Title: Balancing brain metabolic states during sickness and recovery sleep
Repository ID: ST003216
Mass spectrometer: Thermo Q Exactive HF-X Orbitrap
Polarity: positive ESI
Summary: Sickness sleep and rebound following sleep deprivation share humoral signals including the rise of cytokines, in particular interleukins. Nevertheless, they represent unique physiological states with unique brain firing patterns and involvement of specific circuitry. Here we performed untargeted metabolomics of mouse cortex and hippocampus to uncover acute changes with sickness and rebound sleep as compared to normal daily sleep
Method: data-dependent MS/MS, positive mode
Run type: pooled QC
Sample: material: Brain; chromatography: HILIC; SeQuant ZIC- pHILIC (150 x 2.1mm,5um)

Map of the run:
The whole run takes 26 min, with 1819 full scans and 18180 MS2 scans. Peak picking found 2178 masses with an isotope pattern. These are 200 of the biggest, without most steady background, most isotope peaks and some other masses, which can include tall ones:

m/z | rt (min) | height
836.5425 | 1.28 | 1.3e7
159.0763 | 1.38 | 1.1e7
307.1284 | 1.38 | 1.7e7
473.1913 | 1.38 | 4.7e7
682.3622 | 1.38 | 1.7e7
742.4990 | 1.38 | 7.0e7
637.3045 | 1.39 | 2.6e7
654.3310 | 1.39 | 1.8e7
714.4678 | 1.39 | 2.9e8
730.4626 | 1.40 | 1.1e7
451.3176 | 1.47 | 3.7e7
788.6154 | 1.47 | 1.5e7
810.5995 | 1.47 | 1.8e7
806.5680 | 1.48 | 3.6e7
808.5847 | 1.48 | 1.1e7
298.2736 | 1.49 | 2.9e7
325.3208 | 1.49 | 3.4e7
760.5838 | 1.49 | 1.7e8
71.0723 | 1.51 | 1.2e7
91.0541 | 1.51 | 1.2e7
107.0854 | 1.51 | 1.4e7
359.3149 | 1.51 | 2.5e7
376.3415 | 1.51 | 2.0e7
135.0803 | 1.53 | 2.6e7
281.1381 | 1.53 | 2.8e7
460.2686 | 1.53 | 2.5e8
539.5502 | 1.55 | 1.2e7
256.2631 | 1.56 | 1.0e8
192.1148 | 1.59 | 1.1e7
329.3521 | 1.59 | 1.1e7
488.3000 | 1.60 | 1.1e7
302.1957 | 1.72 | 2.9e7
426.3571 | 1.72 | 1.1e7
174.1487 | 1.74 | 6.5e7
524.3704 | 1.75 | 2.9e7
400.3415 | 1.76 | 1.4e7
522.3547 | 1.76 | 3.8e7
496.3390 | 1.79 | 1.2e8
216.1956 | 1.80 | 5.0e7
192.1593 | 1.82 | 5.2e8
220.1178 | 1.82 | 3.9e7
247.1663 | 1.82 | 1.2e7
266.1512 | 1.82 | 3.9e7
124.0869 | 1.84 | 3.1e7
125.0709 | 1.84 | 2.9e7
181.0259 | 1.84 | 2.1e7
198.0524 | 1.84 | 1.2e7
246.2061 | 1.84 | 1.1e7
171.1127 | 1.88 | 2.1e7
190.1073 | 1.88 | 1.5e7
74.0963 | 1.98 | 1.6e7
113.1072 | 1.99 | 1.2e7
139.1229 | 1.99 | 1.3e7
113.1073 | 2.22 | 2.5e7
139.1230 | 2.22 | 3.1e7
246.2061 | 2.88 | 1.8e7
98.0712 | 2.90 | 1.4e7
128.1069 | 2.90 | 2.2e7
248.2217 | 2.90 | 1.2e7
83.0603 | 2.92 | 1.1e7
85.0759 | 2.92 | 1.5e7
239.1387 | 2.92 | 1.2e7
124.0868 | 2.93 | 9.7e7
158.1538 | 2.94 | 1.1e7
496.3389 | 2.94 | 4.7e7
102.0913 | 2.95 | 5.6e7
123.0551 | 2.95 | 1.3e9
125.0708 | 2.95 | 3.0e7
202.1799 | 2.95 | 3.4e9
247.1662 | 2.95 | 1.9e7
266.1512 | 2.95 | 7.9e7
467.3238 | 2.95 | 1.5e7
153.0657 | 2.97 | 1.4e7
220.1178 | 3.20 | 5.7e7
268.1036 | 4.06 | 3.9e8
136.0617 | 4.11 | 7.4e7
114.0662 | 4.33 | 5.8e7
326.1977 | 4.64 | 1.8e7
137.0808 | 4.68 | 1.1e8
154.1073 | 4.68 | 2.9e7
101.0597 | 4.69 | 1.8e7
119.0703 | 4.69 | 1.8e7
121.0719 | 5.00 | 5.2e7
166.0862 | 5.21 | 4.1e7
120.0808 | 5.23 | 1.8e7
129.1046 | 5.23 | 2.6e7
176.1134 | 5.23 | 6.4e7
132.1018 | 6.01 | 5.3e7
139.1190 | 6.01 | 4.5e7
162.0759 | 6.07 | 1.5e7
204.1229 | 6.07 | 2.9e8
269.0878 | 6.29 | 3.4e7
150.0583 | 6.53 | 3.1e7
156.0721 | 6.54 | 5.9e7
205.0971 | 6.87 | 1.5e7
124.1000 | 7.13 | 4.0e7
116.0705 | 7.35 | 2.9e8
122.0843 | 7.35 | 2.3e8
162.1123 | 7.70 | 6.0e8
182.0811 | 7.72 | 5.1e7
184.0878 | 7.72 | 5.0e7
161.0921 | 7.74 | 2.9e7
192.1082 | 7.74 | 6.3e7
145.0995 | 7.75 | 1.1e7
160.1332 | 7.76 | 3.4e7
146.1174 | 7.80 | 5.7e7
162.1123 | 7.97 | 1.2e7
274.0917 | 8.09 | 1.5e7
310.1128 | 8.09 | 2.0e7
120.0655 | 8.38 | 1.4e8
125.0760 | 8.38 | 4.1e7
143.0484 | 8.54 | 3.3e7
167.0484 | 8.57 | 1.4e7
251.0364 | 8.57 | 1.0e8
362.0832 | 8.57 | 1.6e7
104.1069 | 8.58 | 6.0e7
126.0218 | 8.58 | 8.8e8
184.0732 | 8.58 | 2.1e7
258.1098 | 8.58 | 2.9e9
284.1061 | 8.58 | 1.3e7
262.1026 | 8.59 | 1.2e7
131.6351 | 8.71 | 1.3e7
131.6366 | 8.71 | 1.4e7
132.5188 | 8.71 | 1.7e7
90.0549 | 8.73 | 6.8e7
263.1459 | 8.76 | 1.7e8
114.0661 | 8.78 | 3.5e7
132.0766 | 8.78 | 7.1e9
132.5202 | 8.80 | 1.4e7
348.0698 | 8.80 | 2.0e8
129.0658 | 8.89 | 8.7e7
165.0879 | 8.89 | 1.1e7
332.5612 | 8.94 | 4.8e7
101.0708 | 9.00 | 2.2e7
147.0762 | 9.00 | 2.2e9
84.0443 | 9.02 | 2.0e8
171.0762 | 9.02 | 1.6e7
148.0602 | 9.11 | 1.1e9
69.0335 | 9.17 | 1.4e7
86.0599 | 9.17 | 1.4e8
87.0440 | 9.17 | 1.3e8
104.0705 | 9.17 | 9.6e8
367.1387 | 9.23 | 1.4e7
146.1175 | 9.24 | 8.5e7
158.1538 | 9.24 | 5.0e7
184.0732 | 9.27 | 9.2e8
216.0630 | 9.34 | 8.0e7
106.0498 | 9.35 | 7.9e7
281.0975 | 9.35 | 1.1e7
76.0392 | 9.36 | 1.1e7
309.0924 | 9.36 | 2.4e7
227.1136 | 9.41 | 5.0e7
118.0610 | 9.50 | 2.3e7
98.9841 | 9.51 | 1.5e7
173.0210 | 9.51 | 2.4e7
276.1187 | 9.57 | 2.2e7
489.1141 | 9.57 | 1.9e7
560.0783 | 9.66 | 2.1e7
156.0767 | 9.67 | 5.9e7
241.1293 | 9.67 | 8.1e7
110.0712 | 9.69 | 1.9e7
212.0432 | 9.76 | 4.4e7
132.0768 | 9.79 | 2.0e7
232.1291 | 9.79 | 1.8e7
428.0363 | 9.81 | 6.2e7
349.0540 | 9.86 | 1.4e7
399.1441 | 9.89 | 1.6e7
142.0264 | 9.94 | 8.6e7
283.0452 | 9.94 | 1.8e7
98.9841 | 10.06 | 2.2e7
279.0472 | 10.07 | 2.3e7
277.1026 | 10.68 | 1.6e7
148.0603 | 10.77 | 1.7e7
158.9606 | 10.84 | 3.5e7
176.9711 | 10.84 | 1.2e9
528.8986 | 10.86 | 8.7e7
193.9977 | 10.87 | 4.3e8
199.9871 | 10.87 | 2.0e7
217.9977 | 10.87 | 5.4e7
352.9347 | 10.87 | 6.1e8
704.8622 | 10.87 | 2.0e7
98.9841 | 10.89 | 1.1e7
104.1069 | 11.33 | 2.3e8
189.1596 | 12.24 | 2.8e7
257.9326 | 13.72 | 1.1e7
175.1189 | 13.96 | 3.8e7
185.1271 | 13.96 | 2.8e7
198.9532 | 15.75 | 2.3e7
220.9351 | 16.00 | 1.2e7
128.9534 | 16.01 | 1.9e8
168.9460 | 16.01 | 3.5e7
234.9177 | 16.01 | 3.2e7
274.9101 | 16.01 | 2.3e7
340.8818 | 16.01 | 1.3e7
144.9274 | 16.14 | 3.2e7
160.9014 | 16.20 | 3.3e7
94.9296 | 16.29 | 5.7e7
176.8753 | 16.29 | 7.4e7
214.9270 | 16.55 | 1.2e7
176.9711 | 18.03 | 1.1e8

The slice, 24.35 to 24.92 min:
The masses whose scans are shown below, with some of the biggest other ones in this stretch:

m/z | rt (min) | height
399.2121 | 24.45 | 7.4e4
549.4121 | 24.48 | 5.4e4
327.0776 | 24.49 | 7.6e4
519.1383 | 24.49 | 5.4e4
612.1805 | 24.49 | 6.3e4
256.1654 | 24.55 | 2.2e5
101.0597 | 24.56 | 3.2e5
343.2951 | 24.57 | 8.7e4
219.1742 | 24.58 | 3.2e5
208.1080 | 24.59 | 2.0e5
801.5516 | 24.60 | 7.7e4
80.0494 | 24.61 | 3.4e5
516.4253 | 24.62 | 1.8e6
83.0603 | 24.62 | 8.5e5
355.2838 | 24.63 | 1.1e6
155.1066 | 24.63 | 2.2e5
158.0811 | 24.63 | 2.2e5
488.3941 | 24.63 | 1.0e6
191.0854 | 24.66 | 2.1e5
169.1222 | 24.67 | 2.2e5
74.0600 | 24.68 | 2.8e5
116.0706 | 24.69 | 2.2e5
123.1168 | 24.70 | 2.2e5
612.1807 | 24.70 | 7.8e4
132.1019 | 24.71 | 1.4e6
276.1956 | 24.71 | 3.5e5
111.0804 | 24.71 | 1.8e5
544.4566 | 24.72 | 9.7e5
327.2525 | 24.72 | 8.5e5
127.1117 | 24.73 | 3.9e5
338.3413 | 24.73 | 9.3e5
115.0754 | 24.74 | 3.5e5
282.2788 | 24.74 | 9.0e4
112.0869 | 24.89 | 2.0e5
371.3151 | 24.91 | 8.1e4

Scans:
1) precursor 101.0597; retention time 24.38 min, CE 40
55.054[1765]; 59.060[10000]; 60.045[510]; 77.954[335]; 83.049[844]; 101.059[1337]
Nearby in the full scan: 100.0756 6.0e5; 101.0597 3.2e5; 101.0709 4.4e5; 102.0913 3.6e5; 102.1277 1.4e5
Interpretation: The ion is C5H9O2+. Much of the strong signal is not assigned to this ion. The spectrum may be mixed.

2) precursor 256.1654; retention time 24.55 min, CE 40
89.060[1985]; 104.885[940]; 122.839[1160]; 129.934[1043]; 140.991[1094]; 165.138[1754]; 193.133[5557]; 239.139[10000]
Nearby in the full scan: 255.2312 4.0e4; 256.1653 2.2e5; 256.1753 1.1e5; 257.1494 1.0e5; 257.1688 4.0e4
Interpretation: Ion C12H22N3O3+, likely [M+NH4]+ of C12H18N2O3; structure open.
Peak assignments:
  165.138 C10H17N2+ (C2H5NO3 lost)
  193.133 C11H17N2O+ (CH5NO2 lost)
  239.139 C12H19N2O3+ (NH3 lost)

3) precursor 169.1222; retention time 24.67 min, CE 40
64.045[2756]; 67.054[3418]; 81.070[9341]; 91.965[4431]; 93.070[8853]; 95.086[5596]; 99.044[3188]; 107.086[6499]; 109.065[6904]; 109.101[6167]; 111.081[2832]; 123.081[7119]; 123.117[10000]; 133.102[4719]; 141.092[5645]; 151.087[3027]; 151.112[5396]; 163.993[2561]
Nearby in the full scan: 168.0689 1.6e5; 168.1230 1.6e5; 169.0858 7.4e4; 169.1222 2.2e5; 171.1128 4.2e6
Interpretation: The ion is C10H17O2+.
Peak assignments:
  67.054 C5H7+
  81.070 C6H9+ (C4H8O2 lost)
  93.070 C7H9+ (C3H8O2 lost)
  95.086 C7H11+ (C3H6O2 lost)
  99.044 C5H7O2+ (C5H10 lost)
  107.086 C8H11+ (C2H6O2 lost)
  109.065 C7H9O+ (C3H8O lost)
  109.101 C8H13+ (C2H4O2 lost)
  111.081 C7H11O+ (C3H6O lost)
  123.081 C8H11O+ (C2H6O lost)
  123.117 C9H15+ (CH2O2 lost)
  133.102 C10H13+ (2 H2O lost)
  141.092 C8H13O2+ (C2H4 lost)
  151.112 C10H15O+ (H2O lost)

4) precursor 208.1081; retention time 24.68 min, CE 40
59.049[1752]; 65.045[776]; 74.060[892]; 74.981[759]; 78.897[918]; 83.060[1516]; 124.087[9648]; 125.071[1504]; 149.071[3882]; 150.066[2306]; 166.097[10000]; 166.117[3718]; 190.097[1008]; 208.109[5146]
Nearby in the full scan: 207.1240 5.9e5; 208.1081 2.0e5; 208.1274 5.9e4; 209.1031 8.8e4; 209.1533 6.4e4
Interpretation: The ion is C10H14N3O2+.
Peak assignments:
  59.049 C3H7O+
  74.060 C3H8NO+
  83.060 C4H7N2+
  124.087 C6H10N3+ (C4H4O2 lost)
  125.071 C6H9N2O+ (C4H5NO lost)
  149.071 C8H9N2O+ (C2H5NO lost)
  150.066 C7H8N3O+ (C3H6O lost)
  166.097 C8H12N3O+ (C2H2O lost)
  190.097 C10H12N3O+ (H2O lost)
  208.109 C10H14N3O2+ (precursor)

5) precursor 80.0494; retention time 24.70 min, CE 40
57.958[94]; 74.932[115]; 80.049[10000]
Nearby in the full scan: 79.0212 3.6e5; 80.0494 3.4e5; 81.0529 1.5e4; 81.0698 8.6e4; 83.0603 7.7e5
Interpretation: The ion is C5H6N+. A better scan would help confirm this.

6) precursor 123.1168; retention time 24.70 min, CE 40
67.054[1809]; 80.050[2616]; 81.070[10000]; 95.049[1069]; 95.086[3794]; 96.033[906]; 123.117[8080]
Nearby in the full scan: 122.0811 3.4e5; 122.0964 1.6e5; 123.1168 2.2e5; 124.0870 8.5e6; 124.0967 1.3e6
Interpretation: The ion is C9H15+.
Peak assignments:
  67.054 C5H7+ (C4H8 lost)
  81.070 C6H9+ (C3H6 lost)
  95.086 C7H11+ (C2H4 lost)
  123.117 C9H15+ (precursor)

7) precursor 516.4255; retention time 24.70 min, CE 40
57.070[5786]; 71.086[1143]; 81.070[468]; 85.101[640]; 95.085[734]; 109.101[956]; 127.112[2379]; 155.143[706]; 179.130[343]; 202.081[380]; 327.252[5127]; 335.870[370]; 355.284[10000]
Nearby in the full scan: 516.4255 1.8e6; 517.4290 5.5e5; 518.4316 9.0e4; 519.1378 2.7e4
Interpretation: Ion C29H58NO6+, likely [M+NH4]+ of C29H54O6; structure open.
Peak assignments:
  57.070 C4H9+
  71.086 C5H11+
  81.070 C6H9+
  85.101 C6H13+
  95.085 C7H11+
  109.101 C8H13+
  127.112 C8H15O+
  155.143 C10H19O+
  327.252 C19H35O4+
  355.284 C21H39O4+

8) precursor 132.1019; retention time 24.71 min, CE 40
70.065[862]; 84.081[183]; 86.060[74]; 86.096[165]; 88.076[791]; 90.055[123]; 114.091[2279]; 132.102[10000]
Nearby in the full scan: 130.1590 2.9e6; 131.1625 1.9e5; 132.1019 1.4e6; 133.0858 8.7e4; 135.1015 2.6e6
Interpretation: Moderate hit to 4-(2-Hydroxyethyl)morpholine, OCCN1CCOCC1; C6H13NO2 as [M+H]+. The formula is firmer than the structure.
Peak assignments:
  70.065 C4H8N+ (C2H6O2 lost)
  84.081 C5H10N+ (CH4O2 lost)
  86.096 C5H12N+ (CH2O2 lost)
  88.076 C4H10NO+ (C2H4O lost)
  114.091 C6H12NO+ (H2O lost)
  132.102 C6H14NO2+ (precursor)

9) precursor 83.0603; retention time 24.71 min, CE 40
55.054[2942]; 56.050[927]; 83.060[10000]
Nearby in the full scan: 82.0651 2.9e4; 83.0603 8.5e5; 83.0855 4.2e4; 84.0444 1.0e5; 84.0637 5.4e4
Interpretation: Ion C4H7N2+, likely [M+H]+ of C4H6N2; structure open.

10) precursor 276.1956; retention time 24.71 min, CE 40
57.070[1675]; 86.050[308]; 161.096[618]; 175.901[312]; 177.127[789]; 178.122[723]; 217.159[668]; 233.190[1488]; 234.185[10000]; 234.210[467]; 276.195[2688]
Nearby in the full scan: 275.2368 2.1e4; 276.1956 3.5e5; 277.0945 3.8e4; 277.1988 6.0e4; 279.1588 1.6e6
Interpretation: The ion is C17H26NO2+.
Peak assignments:
  57.070 C4H9+
  161.096 C11H13O+
  177.127 C12H17O+ (C5H9NO lost)
  178.122 C11H16NO+ (C6H10O lost)
  217.159 C15H21O+ (C2H5NO lost)
  233.190 C16H25O+ (HNCO lost)
  234.185 C15H24NO+ (C2H2O lost)
  276.195 C17H26NO2+ (precursor)

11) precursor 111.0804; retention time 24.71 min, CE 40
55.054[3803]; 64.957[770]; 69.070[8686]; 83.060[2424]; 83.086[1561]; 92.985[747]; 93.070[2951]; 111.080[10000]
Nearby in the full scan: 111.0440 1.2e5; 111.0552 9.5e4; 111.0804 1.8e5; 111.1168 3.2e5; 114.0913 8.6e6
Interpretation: The ion is C7H11O+.
Peak assignments:
  55.054 C4H7+ (C3H4O lost)
  69.070 C5H9+ (C2H2O lost)
  83.086 C6H11+ (CO lost)
  93.070 C7H9+ (H2O lost)
  111.080 C7H11O+ (precursor)

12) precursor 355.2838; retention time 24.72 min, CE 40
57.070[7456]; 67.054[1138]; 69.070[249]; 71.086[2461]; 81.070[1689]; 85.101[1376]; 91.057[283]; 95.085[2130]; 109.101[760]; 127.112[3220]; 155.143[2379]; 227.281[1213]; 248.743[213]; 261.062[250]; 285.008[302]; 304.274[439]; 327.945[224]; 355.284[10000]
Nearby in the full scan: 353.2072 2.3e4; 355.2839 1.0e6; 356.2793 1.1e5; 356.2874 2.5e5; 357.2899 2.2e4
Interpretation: The ion is C21H39O4+. May be an in-source fragment.
Peak assignments:
  57.070 C4H9+
  67.054 C5H7+
  71.086 C5H11+
  81.070 C6H9+
  85.101 C6H13+
  95.085 C7H11+
  109.101 C8H13+
  127.112 C8H15O+
  155.143 C10H19O+
  355.284 C21H39O4+ (precursor)

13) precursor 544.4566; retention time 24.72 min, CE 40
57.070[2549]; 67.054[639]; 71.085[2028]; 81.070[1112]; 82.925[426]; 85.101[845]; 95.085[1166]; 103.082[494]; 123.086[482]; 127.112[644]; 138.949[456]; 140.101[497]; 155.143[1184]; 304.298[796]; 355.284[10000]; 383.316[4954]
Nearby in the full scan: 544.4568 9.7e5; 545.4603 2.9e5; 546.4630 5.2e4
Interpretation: Ion C31H62NO6+, likely [M+NH4]+ of C31H58O6; structure open. Likely class: Glycerolipids.
Peak assignments:
  57.070 C4H9+
  67.054 C5H7+
  71.085 C5H11+
  81.070 C6H9+
  85.101 C6H13+
  95.085 C7H11+
  127.112 C8H15O+
  155.143 C10H19O+
  355.284 C21H39O4+
  383.316 C23H43O4+

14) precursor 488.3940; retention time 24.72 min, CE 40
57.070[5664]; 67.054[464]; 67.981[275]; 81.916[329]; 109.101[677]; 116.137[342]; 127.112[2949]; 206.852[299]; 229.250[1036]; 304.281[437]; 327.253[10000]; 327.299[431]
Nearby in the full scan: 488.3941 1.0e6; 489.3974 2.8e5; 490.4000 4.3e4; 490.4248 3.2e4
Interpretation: Tentative composition C27H54NO6+.
Peak assignments:
  57.070 C4H9+
  67.054 C5H7+
  109.101 C8H13+
  127.112 C8H15O+
  327.253 C19H35O4+

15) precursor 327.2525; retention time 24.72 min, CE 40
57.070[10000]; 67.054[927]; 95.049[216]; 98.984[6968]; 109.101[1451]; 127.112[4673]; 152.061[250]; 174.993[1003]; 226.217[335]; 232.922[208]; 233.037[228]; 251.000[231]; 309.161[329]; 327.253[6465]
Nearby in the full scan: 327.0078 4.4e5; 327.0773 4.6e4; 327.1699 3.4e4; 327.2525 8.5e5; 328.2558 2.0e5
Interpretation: The ion is C19H35O4+. May be an in-source fragment.
Peak assignments:
  57.070 C4H9+
  67.054 C5H7+
  109.101 C8H13+
  127.112 C8H15O+
  327.253 C19H35O4+ (precursor)

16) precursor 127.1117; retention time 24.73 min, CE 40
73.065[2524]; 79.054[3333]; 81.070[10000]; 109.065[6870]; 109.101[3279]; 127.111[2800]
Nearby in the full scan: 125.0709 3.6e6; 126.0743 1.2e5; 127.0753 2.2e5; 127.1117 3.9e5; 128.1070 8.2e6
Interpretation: The ion is C8H15O+. May be an in-source fragment.
Peak assignments:
  73.065 C4H9O+ (C4H6 lost)
  79.054 C6H7+
  81.070 C6H9+ (C2H6O lost)
  109.101 C8H13+ (H2O lost)
  127.111 C8H15O+ (precursor)

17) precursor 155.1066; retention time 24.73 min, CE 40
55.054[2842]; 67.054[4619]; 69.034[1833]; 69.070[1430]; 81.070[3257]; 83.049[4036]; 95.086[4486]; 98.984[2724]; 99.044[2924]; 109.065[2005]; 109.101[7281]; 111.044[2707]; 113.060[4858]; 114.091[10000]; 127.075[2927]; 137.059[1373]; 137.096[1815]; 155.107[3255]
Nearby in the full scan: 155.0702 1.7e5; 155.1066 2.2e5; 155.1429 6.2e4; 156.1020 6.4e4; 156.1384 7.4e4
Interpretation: Ion C9H15O2+, likely [M+H]+ of C9H14O2; structure open. The spectrum may be mixed.
Peak assignments:
  55.054 C4H7+
  67.054 C5H7+ (C4H8O2 lost)
  69.034 C4H5O+ (C5H10O lost)
  69.070 C5H9+ (C4H6O2 lost)
  81.070 C6H9+ (C3H6O2 lost)
  83.049 C5H7O+ (C4H8O lost)
  95.086 C7H11+ (C2H4O2 lost)
  99.044 C5H7O2+ (C4H8 lost)
  109.065 C7H9O+ (C2H6O lost)
  109.101 C8H13+ (CH2O2 lost)
  111.044 C6H7O2+ (C3H8 lost)
  113.060 C6H9O2+ (C3H6 lost)
  127.075 C7H11O2+ (C2H4 lost)
  137.096 C9H13O+ (H2O lost)
  155.107 C9H15O2+ (precursor)

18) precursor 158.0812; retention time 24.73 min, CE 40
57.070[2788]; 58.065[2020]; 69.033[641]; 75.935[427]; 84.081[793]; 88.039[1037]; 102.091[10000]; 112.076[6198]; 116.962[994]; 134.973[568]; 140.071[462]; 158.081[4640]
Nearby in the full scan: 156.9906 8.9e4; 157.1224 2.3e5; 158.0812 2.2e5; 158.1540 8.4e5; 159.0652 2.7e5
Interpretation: Ion C7H12NO3+, likely [M+H]+ of C7H11NO3; structure open. The spectrum may be mixed.
Peak assignments:
  57.070 C4H9+
  58.065 C3H8N+
  69.033 C4H5O+ (C3H7NO2 lost)
  84.081 C5H10N+ (C2H2O3 lost)
  88.039 C3H6NO2+ (C4H6O lost)
  102.091 C5H12NO+ (C2O2 lost)
  112.076 C6H10NO+ (CH2O2 lost)
  140.071 C7H10NO2+ (H2O lost)
  158.081 C7H12NO3+ (precursor)

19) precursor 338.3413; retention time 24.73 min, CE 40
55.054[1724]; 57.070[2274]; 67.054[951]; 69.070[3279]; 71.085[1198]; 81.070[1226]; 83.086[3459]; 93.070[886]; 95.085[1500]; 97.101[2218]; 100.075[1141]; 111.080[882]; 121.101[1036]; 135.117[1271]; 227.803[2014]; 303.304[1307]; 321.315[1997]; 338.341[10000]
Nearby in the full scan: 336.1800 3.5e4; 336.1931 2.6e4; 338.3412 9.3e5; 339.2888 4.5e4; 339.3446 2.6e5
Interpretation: FA 22:1 amide, C22H43NO, [M+H]+ (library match).
Peak assignments:
  55.054 C4H7+
  57.070 C4H9+
  67.054 C5H7+
  69.070 C5H9+
  71.085 C5H11+
  81.070 C6H9+
  83.086 C6H11+
  93.070 C7H9+
  95.085 C7H11+
  97.101 C7H13+
  100.075 C5H10NO+
  111.080 C7H11O+
  121.101 C9H13+
  135.117 C10H15+
  303.304 C22H39+ (H2O + NH3 lost)
  321.315 C22H41O+ (NH3 lost)
  338.341 C22H44NO+ (precursor)

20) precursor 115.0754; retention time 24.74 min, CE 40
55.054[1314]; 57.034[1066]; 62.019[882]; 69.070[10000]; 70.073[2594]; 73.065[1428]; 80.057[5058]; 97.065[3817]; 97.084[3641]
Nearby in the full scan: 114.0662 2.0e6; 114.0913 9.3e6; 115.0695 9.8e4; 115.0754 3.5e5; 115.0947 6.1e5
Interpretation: Ion C6H11O2+, likely [M+H]+ of C6H10O2; structure open. Likely class: Lactones.
Peak assignments:
  55.054 C4H7+ (C2H4O2 lost)
  57.034 C3H5O+ (C3H6O lost)
  69.070 C5H9+ (CH2O2 lost)
  73.065 C4H9O+ (C2H2O lost)
  97.065 C6H9O+ (H2O lost)
Possible structures for C6H10O2 [M+H]+ (probability):
  Caprolactone, O=C1CCCCCO1 (26%)
  Hexane-2,5-dione, CC(=O)CCC(C)=O (4%)
  Gamma-Caprolactone, CCC1CCC(=O)O1 (4%)
  3,4-hexanedione, CCC(=O)C(=O)CC (4%)
  something else (62%)

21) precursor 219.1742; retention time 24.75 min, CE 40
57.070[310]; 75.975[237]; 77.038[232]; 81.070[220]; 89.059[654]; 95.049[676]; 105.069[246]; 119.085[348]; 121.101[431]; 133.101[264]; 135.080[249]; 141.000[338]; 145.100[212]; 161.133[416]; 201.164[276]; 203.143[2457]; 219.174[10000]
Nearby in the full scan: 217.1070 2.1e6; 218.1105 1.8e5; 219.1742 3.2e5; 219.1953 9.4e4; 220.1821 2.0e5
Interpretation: The ion is C15H23O+.
Peak assignments:
  57.070 C4H9+
  77.038 C6H5+
  81.070 C6H9+
  95.049 C6H7O+
  105.069 C8H9+
  119.085 C9H11+
  121.101 C9H13+ (C6H10O lost)
  133.101 C10H13+ (C5H10O lost)
  135.080 C9H11O+ (C6H12 lost)
  145.100 C11H13+ (C4H10O lost)
  161.133 C12H17+ (C3H6O lost)
  201.164 C15H21+ (H2O lost)
  203.143 C14H19O+ (CH4 lost)
  219.174 C15H23O+ (precursor)

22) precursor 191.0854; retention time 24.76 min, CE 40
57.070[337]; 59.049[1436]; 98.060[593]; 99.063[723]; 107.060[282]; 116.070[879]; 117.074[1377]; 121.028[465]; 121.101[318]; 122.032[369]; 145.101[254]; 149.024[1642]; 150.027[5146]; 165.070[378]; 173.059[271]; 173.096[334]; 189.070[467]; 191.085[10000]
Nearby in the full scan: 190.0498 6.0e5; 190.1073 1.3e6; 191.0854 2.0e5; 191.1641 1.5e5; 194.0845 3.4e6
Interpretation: Fragments with one fitting formula: 116.070 C5H10NO2+, 98.060 C5H8NO+, 59.049 C3H7O+, 57.070 C4H9+. The spectrum may be mixed.

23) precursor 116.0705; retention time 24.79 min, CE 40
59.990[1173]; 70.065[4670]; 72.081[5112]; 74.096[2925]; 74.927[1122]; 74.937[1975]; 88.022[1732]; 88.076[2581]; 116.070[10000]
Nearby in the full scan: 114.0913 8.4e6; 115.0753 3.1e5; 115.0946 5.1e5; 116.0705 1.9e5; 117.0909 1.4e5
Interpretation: The ion is C5H10NO2+.
Peak assignments:
  70.065 C4H8N+ (CH2O2 lost)
  72.081 C4H10N+ (CO2 lost)
  88.076 C4H10NO+ (CO lost)
  116.070 C5H10NO2+ (precursor)
Possible structures for C5H9NO2 [M+H]+ (probability):
  6-methylmorpholin-2-one, CC1CNCC(=O)O1 (12%)
  something else (88%)

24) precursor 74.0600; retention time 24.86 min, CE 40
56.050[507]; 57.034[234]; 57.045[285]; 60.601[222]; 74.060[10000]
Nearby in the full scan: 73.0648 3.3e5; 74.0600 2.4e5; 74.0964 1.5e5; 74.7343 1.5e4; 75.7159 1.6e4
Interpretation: Ion C3H8NO+, likely [M+H]+ of C3H7NO; structure open.
Peak assignments:
  56.050 C3H6N+ (H2O lost)
  57.034 C3H5O+ (NH3 lost)
  74.060 C3H8NO+ (precursor)
Possible structures for C3H7NO [M+H]+ (probability):
  Aminoacetone, CC(=O)CN (51%)
  something else (49%)

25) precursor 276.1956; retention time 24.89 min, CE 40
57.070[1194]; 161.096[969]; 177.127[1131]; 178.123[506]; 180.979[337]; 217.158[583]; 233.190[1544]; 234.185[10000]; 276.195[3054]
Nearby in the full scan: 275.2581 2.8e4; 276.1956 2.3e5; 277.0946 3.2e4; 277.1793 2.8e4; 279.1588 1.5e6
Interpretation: The ion is C17H26NO2+.
Peak assignments:
  57.070 C4H9+
  161.096 C11H13O+
  177.127 C12H17O+ (C5H9NO lost)
  178.123 C11H16NO+ (C6H10O lost)
  217.158 C15H21O+ (C2H5NO lost)
  233.190 C16H25O+ (HNCO lost)
  234.185 C15H24NO+ (C2H2O lost)
  276.195 C17H26NO2+ (precursor)

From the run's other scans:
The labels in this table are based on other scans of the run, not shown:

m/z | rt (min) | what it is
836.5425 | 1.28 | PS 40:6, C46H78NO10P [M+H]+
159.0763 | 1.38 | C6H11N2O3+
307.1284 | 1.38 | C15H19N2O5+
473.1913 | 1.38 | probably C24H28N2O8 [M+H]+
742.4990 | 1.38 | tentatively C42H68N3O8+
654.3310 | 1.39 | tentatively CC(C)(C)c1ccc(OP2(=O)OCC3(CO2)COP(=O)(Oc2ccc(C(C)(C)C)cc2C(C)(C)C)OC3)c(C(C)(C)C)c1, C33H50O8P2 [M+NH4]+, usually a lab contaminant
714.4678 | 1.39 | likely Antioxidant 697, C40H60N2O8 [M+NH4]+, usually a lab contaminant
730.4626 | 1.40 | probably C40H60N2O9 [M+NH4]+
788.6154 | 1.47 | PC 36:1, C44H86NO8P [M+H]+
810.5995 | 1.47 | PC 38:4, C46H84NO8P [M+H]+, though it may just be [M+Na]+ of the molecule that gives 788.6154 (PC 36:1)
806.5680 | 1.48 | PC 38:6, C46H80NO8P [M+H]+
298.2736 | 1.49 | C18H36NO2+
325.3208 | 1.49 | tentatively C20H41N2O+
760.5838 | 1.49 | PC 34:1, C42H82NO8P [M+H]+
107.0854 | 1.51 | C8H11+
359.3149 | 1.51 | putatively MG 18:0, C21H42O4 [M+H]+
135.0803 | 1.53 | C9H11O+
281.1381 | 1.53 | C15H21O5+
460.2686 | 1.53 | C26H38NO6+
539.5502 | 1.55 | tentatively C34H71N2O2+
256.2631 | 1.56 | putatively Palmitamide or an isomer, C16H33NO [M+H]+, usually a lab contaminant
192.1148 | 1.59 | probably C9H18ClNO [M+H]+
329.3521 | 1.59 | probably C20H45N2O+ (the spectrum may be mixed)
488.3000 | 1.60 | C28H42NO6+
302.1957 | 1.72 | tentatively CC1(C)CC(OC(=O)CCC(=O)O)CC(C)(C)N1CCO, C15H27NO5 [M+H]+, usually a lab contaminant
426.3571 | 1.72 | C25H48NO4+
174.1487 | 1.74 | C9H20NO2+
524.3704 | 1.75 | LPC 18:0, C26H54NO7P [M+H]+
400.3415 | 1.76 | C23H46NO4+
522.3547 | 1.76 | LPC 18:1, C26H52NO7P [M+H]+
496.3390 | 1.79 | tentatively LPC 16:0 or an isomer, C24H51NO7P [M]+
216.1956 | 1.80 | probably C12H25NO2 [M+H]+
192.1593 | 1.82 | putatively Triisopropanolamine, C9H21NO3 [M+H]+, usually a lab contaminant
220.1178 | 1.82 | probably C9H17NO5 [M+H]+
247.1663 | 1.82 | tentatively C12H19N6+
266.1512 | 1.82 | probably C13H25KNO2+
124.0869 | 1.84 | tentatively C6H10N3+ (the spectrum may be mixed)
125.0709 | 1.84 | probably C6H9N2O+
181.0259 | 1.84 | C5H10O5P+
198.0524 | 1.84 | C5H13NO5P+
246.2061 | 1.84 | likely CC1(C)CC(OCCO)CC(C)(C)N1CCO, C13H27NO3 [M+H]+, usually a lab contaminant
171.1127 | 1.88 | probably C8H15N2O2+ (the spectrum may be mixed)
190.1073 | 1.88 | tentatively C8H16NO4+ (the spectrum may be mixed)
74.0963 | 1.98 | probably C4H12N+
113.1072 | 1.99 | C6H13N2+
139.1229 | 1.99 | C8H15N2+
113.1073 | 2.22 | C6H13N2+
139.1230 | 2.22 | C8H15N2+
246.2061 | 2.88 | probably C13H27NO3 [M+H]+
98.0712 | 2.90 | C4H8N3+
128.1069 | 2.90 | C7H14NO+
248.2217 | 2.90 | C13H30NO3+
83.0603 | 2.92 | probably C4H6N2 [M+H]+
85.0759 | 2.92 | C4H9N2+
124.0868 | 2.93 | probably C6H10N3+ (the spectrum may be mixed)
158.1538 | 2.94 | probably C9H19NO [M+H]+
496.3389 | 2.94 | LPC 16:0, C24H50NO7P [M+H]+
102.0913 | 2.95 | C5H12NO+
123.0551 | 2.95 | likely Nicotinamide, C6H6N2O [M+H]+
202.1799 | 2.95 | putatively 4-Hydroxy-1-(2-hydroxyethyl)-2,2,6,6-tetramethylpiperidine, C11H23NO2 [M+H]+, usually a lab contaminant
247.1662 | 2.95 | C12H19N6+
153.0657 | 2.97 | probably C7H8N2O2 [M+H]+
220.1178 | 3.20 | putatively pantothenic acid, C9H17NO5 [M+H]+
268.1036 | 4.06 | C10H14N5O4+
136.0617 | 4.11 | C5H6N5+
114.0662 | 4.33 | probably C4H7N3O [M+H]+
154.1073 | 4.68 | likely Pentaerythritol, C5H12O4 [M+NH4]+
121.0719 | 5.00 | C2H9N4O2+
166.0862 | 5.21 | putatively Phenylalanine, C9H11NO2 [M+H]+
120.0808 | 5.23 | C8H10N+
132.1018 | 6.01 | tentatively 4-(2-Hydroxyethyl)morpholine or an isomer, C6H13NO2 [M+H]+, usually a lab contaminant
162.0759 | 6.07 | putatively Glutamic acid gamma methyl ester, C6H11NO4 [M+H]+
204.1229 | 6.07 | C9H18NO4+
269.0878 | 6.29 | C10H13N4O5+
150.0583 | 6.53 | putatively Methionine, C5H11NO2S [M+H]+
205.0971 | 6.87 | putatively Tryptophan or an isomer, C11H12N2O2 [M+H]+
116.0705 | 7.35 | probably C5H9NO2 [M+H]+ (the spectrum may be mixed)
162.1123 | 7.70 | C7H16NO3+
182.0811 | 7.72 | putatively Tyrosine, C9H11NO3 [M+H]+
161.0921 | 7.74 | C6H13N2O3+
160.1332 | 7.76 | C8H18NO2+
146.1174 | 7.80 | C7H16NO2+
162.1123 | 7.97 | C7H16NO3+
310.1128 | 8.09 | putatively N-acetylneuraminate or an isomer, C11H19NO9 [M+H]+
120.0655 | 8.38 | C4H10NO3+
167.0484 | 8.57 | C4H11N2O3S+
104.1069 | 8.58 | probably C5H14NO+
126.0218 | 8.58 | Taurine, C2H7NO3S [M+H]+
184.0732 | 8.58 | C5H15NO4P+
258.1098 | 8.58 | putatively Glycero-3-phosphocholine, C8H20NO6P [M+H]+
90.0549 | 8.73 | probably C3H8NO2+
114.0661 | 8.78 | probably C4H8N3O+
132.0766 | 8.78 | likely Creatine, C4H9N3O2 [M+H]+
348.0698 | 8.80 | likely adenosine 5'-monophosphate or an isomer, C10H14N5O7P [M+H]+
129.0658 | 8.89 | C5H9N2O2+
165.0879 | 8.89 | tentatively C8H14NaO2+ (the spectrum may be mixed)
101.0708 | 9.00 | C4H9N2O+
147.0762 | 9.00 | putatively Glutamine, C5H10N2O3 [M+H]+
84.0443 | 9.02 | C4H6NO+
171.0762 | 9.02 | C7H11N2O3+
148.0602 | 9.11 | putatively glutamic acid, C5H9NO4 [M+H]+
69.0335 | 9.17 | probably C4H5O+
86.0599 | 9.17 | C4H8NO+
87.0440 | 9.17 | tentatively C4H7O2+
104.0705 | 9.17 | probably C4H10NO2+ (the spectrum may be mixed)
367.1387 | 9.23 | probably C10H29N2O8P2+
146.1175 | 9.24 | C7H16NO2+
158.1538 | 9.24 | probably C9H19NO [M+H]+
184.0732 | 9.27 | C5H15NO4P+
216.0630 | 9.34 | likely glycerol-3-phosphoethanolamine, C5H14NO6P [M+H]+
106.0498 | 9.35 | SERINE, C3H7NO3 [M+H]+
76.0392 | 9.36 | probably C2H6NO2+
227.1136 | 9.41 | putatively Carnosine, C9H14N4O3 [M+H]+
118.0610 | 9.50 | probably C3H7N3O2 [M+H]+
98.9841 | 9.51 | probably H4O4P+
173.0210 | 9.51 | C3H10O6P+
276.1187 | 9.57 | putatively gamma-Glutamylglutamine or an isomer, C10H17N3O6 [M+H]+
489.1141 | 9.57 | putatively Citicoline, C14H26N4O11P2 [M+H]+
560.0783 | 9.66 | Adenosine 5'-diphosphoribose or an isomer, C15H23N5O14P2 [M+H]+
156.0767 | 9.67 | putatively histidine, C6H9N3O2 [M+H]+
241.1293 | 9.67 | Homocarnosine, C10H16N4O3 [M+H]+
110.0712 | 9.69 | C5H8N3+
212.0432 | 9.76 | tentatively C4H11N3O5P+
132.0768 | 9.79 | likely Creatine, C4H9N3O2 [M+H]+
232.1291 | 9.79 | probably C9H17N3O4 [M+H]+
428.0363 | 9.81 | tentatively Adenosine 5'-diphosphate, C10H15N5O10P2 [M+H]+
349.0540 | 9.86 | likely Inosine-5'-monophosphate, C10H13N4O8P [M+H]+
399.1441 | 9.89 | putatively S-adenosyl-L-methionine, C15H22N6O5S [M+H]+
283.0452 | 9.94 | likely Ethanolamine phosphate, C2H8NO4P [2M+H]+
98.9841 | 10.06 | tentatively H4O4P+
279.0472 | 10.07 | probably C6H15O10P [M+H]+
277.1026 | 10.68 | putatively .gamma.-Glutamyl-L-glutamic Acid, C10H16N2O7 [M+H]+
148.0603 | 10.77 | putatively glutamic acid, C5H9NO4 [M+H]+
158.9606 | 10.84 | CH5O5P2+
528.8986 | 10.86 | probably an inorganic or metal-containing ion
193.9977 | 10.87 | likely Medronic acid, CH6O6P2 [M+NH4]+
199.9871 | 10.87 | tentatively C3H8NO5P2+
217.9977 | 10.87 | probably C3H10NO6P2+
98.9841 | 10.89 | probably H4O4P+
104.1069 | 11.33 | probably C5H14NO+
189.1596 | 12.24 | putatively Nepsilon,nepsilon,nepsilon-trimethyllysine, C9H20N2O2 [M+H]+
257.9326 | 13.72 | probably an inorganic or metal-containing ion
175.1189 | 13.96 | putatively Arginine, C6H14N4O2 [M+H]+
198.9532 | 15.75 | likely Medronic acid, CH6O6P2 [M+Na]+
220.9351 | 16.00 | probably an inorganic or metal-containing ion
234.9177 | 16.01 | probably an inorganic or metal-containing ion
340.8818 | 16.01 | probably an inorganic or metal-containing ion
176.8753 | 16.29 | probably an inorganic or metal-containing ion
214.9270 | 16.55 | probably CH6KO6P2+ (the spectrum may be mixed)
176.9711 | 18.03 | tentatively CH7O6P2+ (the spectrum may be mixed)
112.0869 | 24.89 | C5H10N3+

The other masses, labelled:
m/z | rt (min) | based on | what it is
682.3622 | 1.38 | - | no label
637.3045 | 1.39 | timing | probably [M+H]+ of the molecule that gives 654.3310 (C33H50O8P2), usually a lab contaminant
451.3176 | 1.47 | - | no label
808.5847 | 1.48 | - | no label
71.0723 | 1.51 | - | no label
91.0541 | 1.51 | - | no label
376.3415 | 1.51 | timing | probably [M+NH4]+ of the molecule that gives 359.3149 (putatively MG 18:0)
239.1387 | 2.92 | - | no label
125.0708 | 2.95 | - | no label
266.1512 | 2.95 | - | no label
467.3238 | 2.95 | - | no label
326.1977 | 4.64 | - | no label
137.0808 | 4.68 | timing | probably [M+H]+ of the molecule that gives 154.1073 (likely Pentaerythritol)
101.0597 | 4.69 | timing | probably [M+H-2H2O]+ of the molecule that gives 154.1073 (likely Pentaerythritol)
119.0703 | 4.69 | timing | probably [M+H-H2O]+ of the molecule that gives 154.1073 (likely Pentaerythritol)
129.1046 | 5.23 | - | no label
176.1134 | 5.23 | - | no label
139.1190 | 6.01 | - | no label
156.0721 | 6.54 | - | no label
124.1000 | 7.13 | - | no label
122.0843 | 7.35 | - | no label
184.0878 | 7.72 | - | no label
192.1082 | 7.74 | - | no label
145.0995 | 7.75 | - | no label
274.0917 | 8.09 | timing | probably [M+H-2H2O]+ of the molecule that gives 310.1128 (putatively N-acetylneuraminate or an isomer)
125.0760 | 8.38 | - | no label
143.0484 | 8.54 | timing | probably [M+NH4]+ of the molecule that gives 126.0218 (Taurine)
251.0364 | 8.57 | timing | probably [2M+H]+ of the molecule that gives 126.0218 (Taurine)
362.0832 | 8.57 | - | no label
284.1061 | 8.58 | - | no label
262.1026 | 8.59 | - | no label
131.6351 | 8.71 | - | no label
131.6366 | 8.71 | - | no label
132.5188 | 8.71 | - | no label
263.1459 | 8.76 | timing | probably [2M+H]+ of the molecule that gives 132.0766 (likely Creatine)
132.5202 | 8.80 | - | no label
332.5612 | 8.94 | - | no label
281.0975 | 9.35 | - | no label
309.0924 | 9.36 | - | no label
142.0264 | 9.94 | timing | probably [M+H]+ of the molecule that gives 283.0452 (likely Ethanolamine phosphate)
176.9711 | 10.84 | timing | probably [M+H]+ of the molecule that gives 193.9977 (likely Medronic acid)
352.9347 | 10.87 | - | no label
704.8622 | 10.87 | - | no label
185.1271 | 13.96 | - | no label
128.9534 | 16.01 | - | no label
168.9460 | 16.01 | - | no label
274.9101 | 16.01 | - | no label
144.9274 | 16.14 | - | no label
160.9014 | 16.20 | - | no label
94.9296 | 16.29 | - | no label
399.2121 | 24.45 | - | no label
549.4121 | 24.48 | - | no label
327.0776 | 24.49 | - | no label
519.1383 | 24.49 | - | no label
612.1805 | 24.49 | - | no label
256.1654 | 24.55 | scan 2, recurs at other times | probably C12H18N2O3 [M+NH4]+ (perhaps background, or a peak's tail)
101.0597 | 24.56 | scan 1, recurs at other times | probably C5H9O2+ (the spectrum may be mixed) (perhaps background, or a peak's tail)
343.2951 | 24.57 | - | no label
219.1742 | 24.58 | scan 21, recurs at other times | C15H23O+ (perhaps background, or a peak's tail)
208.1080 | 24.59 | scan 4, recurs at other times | C10H14N3O2+ (perhaps background, or a peak's tail)
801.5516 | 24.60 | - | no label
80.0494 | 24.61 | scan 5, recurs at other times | probably C5H6N+ (perhaps background, or a peak's tail)
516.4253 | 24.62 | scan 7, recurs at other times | probably C29H54O6 [M+NH4]+ (perhaps background, or a peak's tail)
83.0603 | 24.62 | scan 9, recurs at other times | probably C4H6N2 [M+H]+ (perhaps background, or a peak's tail)
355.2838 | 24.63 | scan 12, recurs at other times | C21H39O4+ (perhaps background, or a peak's tail)
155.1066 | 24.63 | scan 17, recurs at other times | probably C9H14O2 [M+H]+ (the spectrum may be mixed) (perhaps background, or a peak's tail)
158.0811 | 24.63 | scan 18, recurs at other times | probably C7H11NO3 [M+H]+ (the spectrum may be mixed) (perhaps background, or a peak's tail)
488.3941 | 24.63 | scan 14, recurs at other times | tentatively C27H54NO6+ (perhaps background, or a peak's tail)
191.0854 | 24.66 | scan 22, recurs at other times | no label (perhaps background, or a peak's tail)
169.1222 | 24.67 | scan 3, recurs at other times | C10H17O2+ (perhaps background, or a peak's tail)
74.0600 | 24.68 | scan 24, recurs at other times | probably C3H7NO [M+H]+ (perhaps background, or a peak's tail)
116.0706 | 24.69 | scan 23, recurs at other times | C5H10NO2+ (perhaps background, or a peak's tail)
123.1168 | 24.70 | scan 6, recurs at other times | C9H15+ (perhaps background, or a peak's tail)
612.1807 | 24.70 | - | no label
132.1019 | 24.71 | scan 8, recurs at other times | tentatively 4-(2-Hydroxyethyl)morpholine or an isomer, C6H13NO2 [M+H]+, usually a lab contaminant (perhaps background, or a peak's tail)
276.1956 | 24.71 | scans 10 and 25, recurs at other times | C17H26NO2+ (perhaps background, or a peak's tail)
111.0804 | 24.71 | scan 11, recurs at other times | C7H11O+ (perhaps background, or a peak's tail)
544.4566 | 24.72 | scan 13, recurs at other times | probably C31H58O6 [M+NH4]+ (perhaps background, or a peak's tail)
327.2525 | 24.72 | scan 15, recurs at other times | probably C19H35O4+ (perhaps background, or a peak's tail)
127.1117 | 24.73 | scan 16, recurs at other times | C8H15O+ (perhaps background, or a peak's tail)
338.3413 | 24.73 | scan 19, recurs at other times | putatively FA 22:1 amide, C22H43NO [M+H]+, usually a lab contaminant (perhaps background, or a peak's tail)
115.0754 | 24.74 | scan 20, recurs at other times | probably C6H10O2 [M+H]+ (perhaps background, or a peak's tail)
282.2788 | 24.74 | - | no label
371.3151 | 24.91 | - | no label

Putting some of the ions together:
- At 1.39 min, 2 masses probably come from one molecule, tentatively CC(C)(C)c1ccc(OP2(=O)OCC3(CO2)COP(=O)(Oc2ccc(C(C)(C)C)cc2C(C)(C)C)OC3)c(C(C)(C)C)c1 (C33H50O8P2), usually a lab contaminant: 654.3310 [M+NH4]+ and 637.3045 [M+H]+.
- At 1.51 min, 2 masses probably come from one molecule, putatively MG 18:0 (C21H42O4): 359.3149 [M+H]+ and 376.3415 [M+NH4]+.
- At 4.68 min, 4 masses probably come from one molecule, likely Pentaerythritol (C5H12O4): 154.1073 [M+NH4]+, 137.0808 [M+H]+, 119.0703 [M+H-H2O]+ and 101.0597 [M+H-2H2O]+.
- At 8.09 min, 2 masses probably come from one molecule, putatively N-acetylneuraminate or an isomer (C11H19NO9): 310.1128 [M+H]+ and 274.0917 [M+H-2H2O]+.
- At 8.58 min, 3 masses probably come from one molecule, Taurine (C2H7NO3S): 126.0218 [M+H]+, 143.0484 [M+NH4]+ and 251.0364 [2M+H]+.
- At 8.78 min, 2 masses probably come from one molecule, likely Creatine (C4H9N3O2): 132.0766 [M+H]+ and 263.1459 [2M+H]+.
- At 9.94 min, 2 masses probably come from one molecule, likely Ethanolamine phosphate (C2H8NO4P): 283.0452 [2M+H]+ and 142.0264 [M+H]+.
- At 10.87 min, 2 masses probably come from one molecule, likely Medronic acid (CH6O6P2): 193.9977 [M+NH4]+ and 176.9711 [M+H]+.